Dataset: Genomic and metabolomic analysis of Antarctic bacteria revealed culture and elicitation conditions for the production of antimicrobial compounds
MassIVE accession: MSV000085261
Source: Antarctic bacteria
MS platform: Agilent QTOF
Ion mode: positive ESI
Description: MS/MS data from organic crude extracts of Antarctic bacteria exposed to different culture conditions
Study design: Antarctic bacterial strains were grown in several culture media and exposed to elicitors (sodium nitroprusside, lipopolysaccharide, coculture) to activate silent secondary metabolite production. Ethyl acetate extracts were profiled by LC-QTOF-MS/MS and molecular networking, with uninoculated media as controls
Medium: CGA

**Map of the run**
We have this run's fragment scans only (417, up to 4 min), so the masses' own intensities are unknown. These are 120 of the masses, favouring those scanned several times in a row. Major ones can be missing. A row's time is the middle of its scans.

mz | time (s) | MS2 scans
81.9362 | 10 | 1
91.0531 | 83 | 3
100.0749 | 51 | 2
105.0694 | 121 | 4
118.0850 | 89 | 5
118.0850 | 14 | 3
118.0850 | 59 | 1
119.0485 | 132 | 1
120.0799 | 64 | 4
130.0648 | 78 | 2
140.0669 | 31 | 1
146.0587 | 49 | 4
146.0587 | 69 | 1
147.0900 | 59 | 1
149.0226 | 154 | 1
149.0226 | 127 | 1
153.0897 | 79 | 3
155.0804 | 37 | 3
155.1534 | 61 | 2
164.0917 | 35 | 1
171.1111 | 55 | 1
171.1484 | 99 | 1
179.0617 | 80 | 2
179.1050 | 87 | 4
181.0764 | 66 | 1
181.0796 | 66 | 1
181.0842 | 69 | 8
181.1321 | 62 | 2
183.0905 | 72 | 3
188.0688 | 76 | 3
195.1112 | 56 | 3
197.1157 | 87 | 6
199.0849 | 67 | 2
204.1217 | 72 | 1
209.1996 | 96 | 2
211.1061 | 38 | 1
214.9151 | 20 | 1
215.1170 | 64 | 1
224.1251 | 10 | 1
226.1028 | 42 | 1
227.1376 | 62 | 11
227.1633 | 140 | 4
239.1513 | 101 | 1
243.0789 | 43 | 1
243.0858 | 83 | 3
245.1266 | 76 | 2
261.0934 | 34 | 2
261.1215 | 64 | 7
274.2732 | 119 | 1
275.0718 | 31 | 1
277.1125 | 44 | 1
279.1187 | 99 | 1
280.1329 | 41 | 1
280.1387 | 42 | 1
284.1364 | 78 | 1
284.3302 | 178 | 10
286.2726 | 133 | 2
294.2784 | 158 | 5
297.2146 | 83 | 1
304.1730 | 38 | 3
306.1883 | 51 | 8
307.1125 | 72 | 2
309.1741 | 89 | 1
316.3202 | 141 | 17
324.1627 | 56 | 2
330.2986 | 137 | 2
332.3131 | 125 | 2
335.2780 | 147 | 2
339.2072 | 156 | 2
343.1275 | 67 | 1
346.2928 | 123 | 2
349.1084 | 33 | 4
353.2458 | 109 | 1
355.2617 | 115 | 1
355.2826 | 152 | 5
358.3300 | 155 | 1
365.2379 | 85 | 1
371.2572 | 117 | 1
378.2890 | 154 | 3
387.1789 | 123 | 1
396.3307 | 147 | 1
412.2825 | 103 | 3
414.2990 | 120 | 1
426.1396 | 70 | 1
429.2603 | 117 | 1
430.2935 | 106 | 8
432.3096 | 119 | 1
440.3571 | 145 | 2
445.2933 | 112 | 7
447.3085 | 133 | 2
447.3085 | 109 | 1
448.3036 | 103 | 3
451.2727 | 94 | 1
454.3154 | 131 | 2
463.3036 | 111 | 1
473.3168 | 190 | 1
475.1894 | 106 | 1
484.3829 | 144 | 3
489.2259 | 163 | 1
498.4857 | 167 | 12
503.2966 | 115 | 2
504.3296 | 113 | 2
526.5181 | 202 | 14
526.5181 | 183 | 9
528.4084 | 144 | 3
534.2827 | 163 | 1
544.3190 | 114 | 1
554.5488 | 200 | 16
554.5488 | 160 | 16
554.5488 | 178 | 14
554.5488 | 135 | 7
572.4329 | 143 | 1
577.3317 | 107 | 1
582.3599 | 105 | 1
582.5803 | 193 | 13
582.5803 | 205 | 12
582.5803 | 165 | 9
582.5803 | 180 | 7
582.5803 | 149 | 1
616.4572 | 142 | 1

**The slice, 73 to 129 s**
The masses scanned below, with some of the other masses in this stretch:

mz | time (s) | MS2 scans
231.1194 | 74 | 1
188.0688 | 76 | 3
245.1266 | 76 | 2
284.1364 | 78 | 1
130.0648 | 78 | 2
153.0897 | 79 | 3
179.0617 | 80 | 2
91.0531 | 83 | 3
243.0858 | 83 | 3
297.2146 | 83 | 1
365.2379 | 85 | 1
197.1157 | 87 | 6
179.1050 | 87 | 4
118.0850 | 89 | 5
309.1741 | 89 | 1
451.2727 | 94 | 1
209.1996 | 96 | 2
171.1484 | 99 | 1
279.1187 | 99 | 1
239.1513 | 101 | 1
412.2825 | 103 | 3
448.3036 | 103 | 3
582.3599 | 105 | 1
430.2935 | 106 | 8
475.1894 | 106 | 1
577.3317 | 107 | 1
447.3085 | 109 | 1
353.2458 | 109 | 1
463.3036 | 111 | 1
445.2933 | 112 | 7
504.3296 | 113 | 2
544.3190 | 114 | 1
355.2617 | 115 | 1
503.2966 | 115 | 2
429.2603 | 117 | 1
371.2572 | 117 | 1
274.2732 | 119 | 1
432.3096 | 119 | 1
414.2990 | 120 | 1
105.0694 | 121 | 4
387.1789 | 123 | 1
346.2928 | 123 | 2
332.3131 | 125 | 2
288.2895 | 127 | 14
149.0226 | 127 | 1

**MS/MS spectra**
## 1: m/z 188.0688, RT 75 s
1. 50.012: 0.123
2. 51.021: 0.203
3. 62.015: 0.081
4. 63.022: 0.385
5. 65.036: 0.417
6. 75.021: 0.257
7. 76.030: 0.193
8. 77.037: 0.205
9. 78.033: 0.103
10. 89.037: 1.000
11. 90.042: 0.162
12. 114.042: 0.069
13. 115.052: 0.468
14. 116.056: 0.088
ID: The ion is C11H10NO2+. A better scan would help confirm this. Estimated probability 0.98.
Peak formulas, by exact mass: 115.052: C9H7+ (loss of C2H3NO2); 89.037: C7H5+ (loss of C4H5NO2); 78.033: C5H4N+ (loss of C6H6O2); 63.022: C5H3+ (loss of C6H7NO2)

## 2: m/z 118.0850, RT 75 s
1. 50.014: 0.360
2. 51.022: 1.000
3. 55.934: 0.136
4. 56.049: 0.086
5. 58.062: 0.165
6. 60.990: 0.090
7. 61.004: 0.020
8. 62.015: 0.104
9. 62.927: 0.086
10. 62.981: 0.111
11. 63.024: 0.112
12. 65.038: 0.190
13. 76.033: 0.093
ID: Tentative composition C5H12NO2+. Estimated probability 0.67.
Peak formulas, by exact mass: 65.038: C5H5+ (loss of 2 H2O + NH3); 56.049: C3H6N+ (loss of C2H6O2); 51.022: C4H3+

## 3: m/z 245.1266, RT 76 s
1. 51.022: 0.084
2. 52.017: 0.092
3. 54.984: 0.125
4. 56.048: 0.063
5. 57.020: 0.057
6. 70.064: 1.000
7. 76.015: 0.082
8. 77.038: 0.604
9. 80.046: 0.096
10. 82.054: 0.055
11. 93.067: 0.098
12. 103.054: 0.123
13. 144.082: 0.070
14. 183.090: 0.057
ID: Tentatively cyclo(L-Phe-D-Pro), O=C1NC(Cc2ccccc2)C(=O)N2CCCC12 or a related isomer (C14H16N2O2, [M+H]+). Estimated probability 0.66.
Peak formulas, by exact mass: 183.090: C12H11N2+ (loss of C2H6O2); 144.082: C10H10N+ (loss of C4H7NO2); 103.054: C8H7+ (loss of C6H10N2O2); 93.067: C2H9N2O2+ (loss of C12H8); 77.038: C6H5+ (loss of C8H12N2O2); 70.064: C4H8N+ (loss of C10H9NO2); 56.048: C3H6N+ (loss of C11H11NO2); 52.017: C3H2N+ (loss of C11H15NO2); 51.022: C4H3+ (loss of C10H14N2O2)

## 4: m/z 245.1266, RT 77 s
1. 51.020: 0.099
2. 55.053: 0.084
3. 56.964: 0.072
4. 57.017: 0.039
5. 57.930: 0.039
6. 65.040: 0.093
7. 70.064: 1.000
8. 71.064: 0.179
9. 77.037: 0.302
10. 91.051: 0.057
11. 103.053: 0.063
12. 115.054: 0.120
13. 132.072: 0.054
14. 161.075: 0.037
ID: Tentatively cyclo(L-Phe-D-Pro), O=C1NC(Cc2ccccc2)C(=O)N2CCCC12 or a related isomer (C14H16N2O2, [M+H]+). Estimated probability 0.69.
Peak formulas, by exact mass: 115.054: C9H7+ (loss of C5H10N2O2); 103.053: C8H7+ (loss of C6H10N2O2); 91.051: C2H7N2O2+ (loss of C12H10); 77.037: C6H5+ (loss of C8H12N2O2); 70.064: C4H8N+ (loss of C10H9NO2); 55.053: C4H7+ (loss of C10H10N2O2)

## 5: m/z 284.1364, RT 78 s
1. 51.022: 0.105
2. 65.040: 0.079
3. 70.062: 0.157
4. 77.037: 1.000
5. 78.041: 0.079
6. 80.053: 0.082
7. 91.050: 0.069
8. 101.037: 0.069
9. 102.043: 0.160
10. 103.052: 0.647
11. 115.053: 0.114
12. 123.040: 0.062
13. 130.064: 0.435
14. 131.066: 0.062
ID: [M+H]+ of C16H17N3O2; probably cyclo(L-Trp-L-Pro), O=C1NC(Cc2c[nH]c3ccccc23)C(=O)N2CCCC12 or a near isomer. Estimated probability 0.79.
Peak formulas, by exact mass: 130.064: C9H8N+ (loss of C7H10N2O2); 115.053: C9H7+ (loss of C7H11N3O2); 103.052: C8H7+ (loss of C8H11N3O2); 101.037: C8H5+ (loss of C8H13N3O2); 91.050: C2H7N2O2+ (loss of C14H11N); 77.037: C6H5+; 51.022: C4H3+

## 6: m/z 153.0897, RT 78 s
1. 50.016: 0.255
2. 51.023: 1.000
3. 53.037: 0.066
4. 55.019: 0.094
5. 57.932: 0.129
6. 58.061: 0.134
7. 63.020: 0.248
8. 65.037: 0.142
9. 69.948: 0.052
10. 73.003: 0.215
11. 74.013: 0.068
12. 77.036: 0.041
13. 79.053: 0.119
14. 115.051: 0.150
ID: Likely formula C9H12O2 ([M+H]+, ion C9H13O2+). Estimated probability 0.79.
Peak formulas, by exact mass: 79.053: C6H7+ (loss of C3H6O2); 65.037: C5H5+ (loss of C4H8O2); 53.037: C4H5+ (loss of C5H8O2); 51.023: C4H3+ (loss of C5H10O2)
Possible structures for C9H12O2 [M+H]+ (probability): Cumene hydroperoxide, CC(C)(OO)c1ccccc1 (38%); ethylperoxymethylbenzene, CCOOCc1ccccc1 (4%); 9-oxatricyclo[4.2.1.12,5]dec-7-en-10-ol, OC1C2CCC1C1C=CC2O1 (3%); other (55%)

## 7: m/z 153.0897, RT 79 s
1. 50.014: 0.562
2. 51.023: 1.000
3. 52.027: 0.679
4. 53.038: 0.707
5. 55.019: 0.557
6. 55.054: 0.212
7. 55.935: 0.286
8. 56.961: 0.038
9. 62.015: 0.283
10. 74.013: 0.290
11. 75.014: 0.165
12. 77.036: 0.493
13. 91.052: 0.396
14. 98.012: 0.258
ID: Likely formula C9H12O2 ([M+H]+, ion C9H13O2+). Estimated probability 0.79.
Peak formulas, by exact mass: 91.052: C7H7+ (loss of C2H6O2); 55.054: C4H7+ (loss of C5H6O2); 55.019: C3H3O+ (loss of C6H10O); 53.038: C4H5+ (loss of C5H8O2); 51.023: C4H3+ (loss of C5H10O2)
Possible structures for C9H12O2 [M+H]+ (probability): Trimethylhydroquinone, Cc1cc(O)c(C)c(C)c1O (38%); Cumene hydroperoxide, CC(C)(OO)c1ccccc1 (6%); other (56%)

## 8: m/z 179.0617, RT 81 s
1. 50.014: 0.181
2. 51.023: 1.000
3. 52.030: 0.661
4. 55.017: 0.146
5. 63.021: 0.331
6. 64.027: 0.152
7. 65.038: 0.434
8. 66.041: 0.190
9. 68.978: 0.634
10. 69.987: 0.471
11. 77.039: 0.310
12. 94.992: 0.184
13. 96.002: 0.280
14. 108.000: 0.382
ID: Tentatively N,N-dimethyl-1,3-benzothiazol-2-amine, CN(C)c1nc2ccccc2s1 (C9H10N2S, [M+H]+). Estimated probability 0.59.
Peak formulas, by exact mass: 77.039: C6H5+ (loss of C3H6N2S); 68.978: C3HS+ (loss of C6H10N2); 65.038: C5H5+ (loss of C4H6N2S); 51.023: C4H3+ (loss of C5H8N2S)
Possible structures for C9H10N2S [M+H]+ (probability): N,N-dimethyl-1,3-benzothiazol-2-amine, CN(C)c1nc2ccccc2s1 (59%); other (41%)

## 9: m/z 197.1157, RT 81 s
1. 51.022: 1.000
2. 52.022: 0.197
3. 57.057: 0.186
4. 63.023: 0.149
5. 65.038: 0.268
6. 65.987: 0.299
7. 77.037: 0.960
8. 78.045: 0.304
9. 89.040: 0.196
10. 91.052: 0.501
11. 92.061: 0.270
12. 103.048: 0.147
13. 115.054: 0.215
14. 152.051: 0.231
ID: Likely formula C11H16O3 ([M+H]+, ion C11H17O3+). Estimated probability 0.80.
Peak formulas, by exact mass: 115.054: C9H7+; 89.040: C7H5+; 77.037: C6H5+ (loss of C5H12O3); 65.038: C5H5+ (loss of C6H12O3); 63.023: C5H3+ (loss of C6H14O3); 51.022: C4H3+ (loss of C7H14O3)

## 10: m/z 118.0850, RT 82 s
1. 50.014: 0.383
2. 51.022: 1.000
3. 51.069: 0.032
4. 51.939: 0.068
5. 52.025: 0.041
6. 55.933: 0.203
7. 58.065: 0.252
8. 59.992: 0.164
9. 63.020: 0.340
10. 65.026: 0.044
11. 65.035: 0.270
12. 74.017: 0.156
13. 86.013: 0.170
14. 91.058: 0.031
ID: The ion is C5H12NO2+. A better scan would help confirm this. Estimated probability 0.96.
Peak formulas, by exact mass: 58.065: C3H8N+ (loss of C2H4O2); 51.022: C4H3+

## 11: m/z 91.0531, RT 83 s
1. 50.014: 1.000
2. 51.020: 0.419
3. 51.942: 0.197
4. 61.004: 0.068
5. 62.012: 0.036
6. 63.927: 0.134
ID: Tentative composition C7H7+. A better scan would help confirm this. Estimated probability 0.82.

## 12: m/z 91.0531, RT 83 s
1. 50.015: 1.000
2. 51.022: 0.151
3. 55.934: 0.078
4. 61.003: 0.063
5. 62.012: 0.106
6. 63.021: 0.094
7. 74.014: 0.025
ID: Tentative composition C7H7+. Estimated probability 0.79.
Peak formulas, by exact mass: 51.022: C4H3+ (loss of C3H4)

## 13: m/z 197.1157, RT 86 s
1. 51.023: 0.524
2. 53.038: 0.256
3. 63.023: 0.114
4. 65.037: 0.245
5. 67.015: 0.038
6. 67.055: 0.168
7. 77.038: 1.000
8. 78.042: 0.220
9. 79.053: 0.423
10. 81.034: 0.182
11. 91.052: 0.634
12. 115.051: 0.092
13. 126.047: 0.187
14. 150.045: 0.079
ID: Likely formula C11H16O3 ([M+H]+, ion C11H17O3+). Estimated probability 0.83.
Peak formulas, by exact mass: 81.034: C5H5O+ (loss of C6H12O2); 79.053: C6H7+ (loss of C5H10O3); 77.038: C6H5+ (loss of C5H12O3); 67.055: C5H7+ (loss of C6H10O3); 65.037: C5H5+ (loss of C6H12O3); 63.023: C5H3+ (loss of C6H14O3); 53.038: C4H5+ (loss of C7H12O3); 51.023: C4H3+ (loss of C7H14O3)

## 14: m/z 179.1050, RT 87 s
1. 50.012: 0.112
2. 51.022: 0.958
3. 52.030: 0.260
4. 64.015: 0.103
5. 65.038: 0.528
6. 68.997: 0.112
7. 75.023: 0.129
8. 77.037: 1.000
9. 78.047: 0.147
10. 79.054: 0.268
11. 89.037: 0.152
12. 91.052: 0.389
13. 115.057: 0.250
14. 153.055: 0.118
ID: Elutes with scan 9, and together they fit one molecule, C11H16O3, as [M+H]+ there and [M+H-H2O]+ here. That would make the ion C11H15O2+.
Peak formulas, by exact mass: 89.037: C7H5+ (loss of C4H10O2); 79.054: C6H7+ (loss of C5H8O2); 68.997: C3HO2+ (loss of C8H14); 65.038: C5H5+ (loss of C6H10O2); 51.022: C4H3+ (loss of C7H12O2)

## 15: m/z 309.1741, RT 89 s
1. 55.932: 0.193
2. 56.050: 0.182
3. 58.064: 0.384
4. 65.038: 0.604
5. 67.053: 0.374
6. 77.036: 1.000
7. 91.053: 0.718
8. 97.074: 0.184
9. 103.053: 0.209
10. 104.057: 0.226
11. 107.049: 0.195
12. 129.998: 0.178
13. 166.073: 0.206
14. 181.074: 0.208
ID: Small ions: 65.038 C5H5+, 58.064 C3H8N+, 56.050 C3H6N+.

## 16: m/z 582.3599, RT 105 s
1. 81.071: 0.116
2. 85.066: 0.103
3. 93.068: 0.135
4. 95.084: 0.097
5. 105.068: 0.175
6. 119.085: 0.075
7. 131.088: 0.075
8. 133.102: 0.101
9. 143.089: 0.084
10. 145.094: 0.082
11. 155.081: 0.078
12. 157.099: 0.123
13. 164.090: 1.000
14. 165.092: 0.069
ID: Small ions: 133.102 C10H13+, 119.085 C9H11+, 81.071 C6H9+.

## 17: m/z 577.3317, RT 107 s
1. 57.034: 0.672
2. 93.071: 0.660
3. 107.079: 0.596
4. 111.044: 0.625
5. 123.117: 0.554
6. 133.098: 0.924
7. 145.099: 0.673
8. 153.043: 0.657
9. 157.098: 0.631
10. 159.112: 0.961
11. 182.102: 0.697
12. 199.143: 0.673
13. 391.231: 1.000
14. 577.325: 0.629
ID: Small ions: 123.117 C9H15+, 93.071 C7H9+, 57.034 C3H5O+.

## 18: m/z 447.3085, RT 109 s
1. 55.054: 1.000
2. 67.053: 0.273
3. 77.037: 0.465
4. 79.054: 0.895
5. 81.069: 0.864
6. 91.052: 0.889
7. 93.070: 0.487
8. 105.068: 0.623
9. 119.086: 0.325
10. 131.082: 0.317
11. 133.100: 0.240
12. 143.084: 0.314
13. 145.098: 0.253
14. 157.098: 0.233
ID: Likely formula C27H42O5 ([M+H]+, ion C27H43O5+). Estimated probability 0.87.
Peak formulas, by exact mass: 143.084: C11H11+; 133.100: C10H13+; 119.086: C9H11+; 93.070: C7H9+; 91.052: C7H7+; 81.069: C6H9+; 79.054: C6H7+; 77.037: C6H5+; 67.053: C5H7+; 55.054: C4H7+

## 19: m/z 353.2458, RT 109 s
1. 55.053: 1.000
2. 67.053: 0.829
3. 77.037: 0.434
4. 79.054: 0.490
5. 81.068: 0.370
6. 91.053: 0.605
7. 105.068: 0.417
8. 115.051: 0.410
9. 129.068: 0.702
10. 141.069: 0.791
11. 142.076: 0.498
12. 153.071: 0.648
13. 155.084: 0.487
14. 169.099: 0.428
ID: Tentative composition C24H33O2+. Estimated probability 0.88.
Peak formulas, by exact mass: 169.099: C13H13+ (loss of C11H20O2); 155.084: C12H11+ (loss of C12H22O2); 141.069: C11H9+; 129.068: C10H9+; 91.053: C7H7+; 79.054: C6H7+; 77.037: C6H5+; 67.053: C5H7+; 55.053: C4H7+
Possible structures for C24H32O2 [M+H]+ (probability): CC(C=CC1CC1(C)c1ccc2c(c1)C(C)(C)CCC2(C)C)=CC(=O)O (23%); CCOC(=O)C=C(C)C=CC1=C(C#CC2=C(C)CCCC2(C)C)CCC1 (5%); COC(=O)C1CCC2CCC3C(=C2C1)C=CC1=C2CCCCC2CCC13 (4%); other (68%)

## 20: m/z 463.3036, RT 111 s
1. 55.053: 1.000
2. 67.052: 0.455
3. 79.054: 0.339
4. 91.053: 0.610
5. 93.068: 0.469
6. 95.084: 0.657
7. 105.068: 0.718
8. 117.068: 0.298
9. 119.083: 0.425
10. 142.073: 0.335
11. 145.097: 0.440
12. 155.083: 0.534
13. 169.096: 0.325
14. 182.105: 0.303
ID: Tentative composition C27H43O6+. Some main peaks are unassigned, so the spectrum may be mixed.

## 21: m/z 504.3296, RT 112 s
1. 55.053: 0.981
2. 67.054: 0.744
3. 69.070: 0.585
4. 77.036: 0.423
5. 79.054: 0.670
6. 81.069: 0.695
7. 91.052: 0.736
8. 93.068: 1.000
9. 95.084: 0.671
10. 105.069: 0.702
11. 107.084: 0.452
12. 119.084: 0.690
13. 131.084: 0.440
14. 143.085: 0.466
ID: Likely formula C29H45NO6 ([M+H]+, ion C29H46NO6+). Estimated probability 0.77.
Peak formulas, by exact mass: 143.085: C11H11+; 131.084: C10H11+; 119.084: C9H11+; 107.084: C8H11+; 105.069: C8H9+; 95.084: C7H11+; 93.068: C7H9+; 81.069: C6H9+; 79.054: C6H7+; 69.070: C5H9+; 67.054: C5H7+; 55.053: C4H7+

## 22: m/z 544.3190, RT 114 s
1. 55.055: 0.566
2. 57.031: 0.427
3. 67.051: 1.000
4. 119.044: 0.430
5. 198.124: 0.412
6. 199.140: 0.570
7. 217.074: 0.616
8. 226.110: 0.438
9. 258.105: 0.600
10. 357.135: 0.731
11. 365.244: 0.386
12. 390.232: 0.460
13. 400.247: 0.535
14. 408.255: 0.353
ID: Small ions: 55.055 C4H7+.

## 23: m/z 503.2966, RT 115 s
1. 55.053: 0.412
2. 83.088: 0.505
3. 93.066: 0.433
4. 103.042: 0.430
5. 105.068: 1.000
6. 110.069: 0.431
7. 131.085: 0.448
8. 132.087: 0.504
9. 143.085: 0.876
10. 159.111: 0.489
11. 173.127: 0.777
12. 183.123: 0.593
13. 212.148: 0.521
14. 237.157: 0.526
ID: Tentative composition C29H43O7+. This ion alone may not settle the call. Some main peaks are unassigned, so the spectrum may be mixed.

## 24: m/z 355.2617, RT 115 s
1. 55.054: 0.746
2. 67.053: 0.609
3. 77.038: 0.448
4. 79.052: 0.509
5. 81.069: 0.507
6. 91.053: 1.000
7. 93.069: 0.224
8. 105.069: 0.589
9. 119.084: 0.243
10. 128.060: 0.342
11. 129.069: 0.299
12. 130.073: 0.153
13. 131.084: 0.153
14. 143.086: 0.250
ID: Tentative composition C24H35O2+. This ion alone may not settle the call. Estimated probability 0.80.
Peak formulas, by exact mass: 143.086: C11H11+; 131.084: C10H11+; 129.069: C10H9+; 119.084: C9H11+; 105.069: C8H9+; 93.069: C7H9+; 91.053: C7H7+; 81.069: C6H9+; 79.052: C6H7+; 77.038: C6H5+; 67.053: C5H7+; 55.054: C4H7+

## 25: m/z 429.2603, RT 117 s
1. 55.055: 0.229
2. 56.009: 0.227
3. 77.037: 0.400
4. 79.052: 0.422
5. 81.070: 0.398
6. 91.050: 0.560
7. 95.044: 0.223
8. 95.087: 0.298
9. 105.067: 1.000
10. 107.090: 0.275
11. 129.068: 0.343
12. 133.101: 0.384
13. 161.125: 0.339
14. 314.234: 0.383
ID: Tentative composition C24H38NaO5+. A better scan would help confirm this. Estimated probability 0.87.
Peak formulas, by exact mass: 133.101: C10H13+; 81.070: C6H9+; 55.055: C4H7+
Possible structures for C24H38O5 [M+Na]+ (probability): 3-Dehydrocholic acid, CC(CCC(=O)O)C1CCC2C3C(O)CC4CC(=O)CCC4(C)C3CC(O)C12C (4%); Alfaprostol, COC(=O)CCCC=CCC1C(O)CC(O)C1C#CC(O)CCC1CCCCC1 (3%); C=C(C)C(=O)OCCCCCCC=COC=CCCCCCCOC(=O)C(=C)C (3%); other (90%)

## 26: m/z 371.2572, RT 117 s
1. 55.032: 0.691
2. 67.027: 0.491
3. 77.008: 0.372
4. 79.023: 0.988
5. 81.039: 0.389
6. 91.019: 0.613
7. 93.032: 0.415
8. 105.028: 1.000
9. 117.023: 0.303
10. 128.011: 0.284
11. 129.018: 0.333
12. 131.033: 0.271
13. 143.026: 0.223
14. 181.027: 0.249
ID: Tentative composition C24H35O3+. A better scan would help confirm this. Some main peaks are unassigned, so the spectrum may be mixed.

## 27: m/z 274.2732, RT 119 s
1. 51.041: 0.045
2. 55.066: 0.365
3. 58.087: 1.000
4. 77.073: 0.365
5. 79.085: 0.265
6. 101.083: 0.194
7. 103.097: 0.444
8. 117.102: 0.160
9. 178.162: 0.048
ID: Tentative composition C16H36NO2+. Some main peaks are unassigned, so the spectrum may be mixed.

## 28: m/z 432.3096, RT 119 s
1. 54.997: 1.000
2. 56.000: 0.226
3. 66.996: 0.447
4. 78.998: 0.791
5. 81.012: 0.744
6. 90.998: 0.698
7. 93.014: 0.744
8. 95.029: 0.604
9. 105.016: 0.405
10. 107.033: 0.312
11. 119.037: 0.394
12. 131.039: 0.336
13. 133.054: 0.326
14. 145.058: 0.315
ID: The ion is C26H42NO4+. A better scan would help confirm this. Some main peaks are unassigned, so the spectrum may be mixed.

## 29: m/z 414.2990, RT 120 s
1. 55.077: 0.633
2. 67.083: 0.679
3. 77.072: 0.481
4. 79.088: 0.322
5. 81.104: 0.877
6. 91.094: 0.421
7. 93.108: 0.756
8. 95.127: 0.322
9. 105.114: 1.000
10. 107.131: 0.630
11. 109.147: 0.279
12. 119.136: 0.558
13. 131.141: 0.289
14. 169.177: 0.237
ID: The ion is C26H40NO3+. A better scan would help confirm this. Some main peaks are unassigned, so the spectrum may be mixed.

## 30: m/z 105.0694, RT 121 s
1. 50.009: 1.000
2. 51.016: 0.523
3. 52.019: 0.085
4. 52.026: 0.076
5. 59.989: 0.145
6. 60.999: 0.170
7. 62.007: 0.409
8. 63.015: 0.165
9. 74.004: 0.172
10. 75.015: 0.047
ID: The ion is C8H9+. Some main peaks are unassigned, so the spectrum may be mixed.

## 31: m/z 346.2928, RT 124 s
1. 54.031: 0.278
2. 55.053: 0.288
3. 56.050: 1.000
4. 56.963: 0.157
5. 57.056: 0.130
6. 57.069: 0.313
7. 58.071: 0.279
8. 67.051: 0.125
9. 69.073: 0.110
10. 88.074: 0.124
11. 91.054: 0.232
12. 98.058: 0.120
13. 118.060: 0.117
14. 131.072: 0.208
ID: Small ions: 57.069 C4H9+, 56.050 C3H6N+, 55.053 C4H7+. Ranked ion formulas (unconfirmed): C19H40NO4+, score 0.40.

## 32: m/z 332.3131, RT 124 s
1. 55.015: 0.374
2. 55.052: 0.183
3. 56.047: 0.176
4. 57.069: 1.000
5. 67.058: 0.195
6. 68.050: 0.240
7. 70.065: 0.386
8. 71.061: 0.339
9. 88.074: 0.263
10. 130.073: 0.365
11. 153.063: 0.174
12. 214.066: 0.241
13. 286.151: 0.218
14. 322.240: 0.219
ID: Tentative composition C19H42NO3+.

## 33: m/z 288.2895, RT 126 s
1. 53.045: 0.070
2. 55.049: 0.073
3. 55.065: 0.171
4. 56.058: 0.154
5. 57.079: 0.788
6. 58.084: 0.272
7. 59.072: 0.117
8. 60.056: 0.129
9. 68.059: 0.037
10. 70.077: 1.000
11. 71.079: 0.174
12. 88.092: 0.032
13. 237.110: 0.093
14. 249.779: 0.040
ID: The ion is C17H38NO2+. A better scan would help confirm this. Some main peaks are unassigned, so the spectrum may be mixed.

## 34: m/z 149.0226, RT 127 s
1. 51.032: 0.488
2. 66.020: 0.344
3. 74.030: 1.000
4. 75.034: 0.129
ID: Tentative composition C8H5O3+. A better scan would help confirm this. Some main peaks are unassigned, so the spectrum may be mixed.

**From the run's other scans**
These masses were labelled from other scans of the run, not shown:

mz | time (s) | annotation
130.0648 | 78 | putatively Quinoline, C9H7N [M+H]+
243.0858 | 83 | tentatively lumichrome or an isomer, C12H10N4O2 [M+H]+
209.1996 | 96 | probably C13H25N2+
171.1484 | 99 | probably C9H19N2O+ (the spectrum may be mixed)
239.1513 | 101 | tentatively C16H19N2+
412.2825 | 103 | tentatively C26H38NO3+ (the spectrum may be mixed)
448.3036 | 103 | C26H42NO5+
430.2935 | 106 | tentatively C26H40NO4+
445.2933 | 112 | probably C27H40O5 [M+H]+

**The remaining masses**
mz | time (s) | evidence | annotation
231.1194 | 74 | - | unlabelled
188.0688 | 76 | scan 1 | probably C11H10NO2+
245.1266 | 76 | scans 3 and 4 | tentatively cyclo(L-Phe-D-Pro) or an isomer, C14H16N2O2 [M+H]+
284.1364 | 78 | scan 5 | likely cyclo(L-Trp-L-Pro) or an isomer, C16H17N3O2 [M+H]+
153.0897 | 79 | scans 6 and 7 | probably C9H12O2 [M+H]+
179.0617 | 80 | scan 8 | tentatively N,N-dimethyl-1,3-benzothiazol-2-amine, C9H10N2S [M+H]+, usually a lab contaminant
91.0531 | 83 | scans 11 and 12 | tentatively C7H7+
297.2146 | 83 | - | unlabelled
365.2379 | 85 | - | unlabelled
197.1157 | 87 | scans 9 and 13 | probably C11H16O3 [M+H]+
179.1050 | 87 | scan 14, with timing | probably [M+H-H2O]+ of the molecule that gives 197.1157 (C11H16O3)
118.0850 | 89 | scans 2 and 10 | tentatively C5H12NO2+
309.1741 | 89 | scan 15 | unlabelled
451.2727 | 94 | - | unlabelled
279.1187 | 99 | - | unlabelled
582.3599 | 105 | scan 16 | unlabelled
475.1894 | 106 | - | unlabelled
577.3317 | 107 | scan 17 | unlabelled
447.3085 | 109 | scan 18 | probably C27H42O5 [M+H]+
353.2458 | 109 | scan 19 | tentatively C24H33O2+
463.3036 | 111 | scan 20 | tentatively C27H43O6+ (the spectrum may be mixed)
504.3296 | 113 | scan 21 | probably C29H45NO6 [M+H]+
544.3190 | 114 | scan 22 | unlabelled
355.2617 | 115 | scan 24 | tentatively C24H35O2+
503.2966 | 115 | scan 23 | tentatively C29H43O7+ (the spectrum may be mixed)
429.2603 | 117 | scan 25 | tentatively C24H38NaO5+
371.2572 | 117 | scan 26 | tentatively C24H35O3+ (the spectrum may be mixed)
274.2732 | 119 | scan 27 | tentatively C16H36NO2+ (the spectrum may be mixed)
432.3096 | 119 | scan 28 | probably C26H42NO4+ (the spectrum may be mixed)
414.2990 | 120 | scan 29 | probably C26H40NO3+ (the spectrum may be mixed)
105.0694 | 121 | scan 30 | probably C8H9+ (the spectrum may be mixed)
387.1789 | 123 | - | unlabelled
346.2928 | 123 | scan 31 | unlabelled
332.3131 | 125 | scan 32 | tentatively C19H42NO3+
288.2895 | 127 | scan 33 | probably C17H38NO2+ (the spectrum may be mixed)
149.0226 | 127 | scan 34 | tentatively C8H5O3+ (the spectrum may be mixed)

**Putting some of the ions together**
- At 87 s, 2 masses probably come from one molecule, C11H16O3: 197.1157 [M+H]+ and 179.1050 [M+H-H2O]+.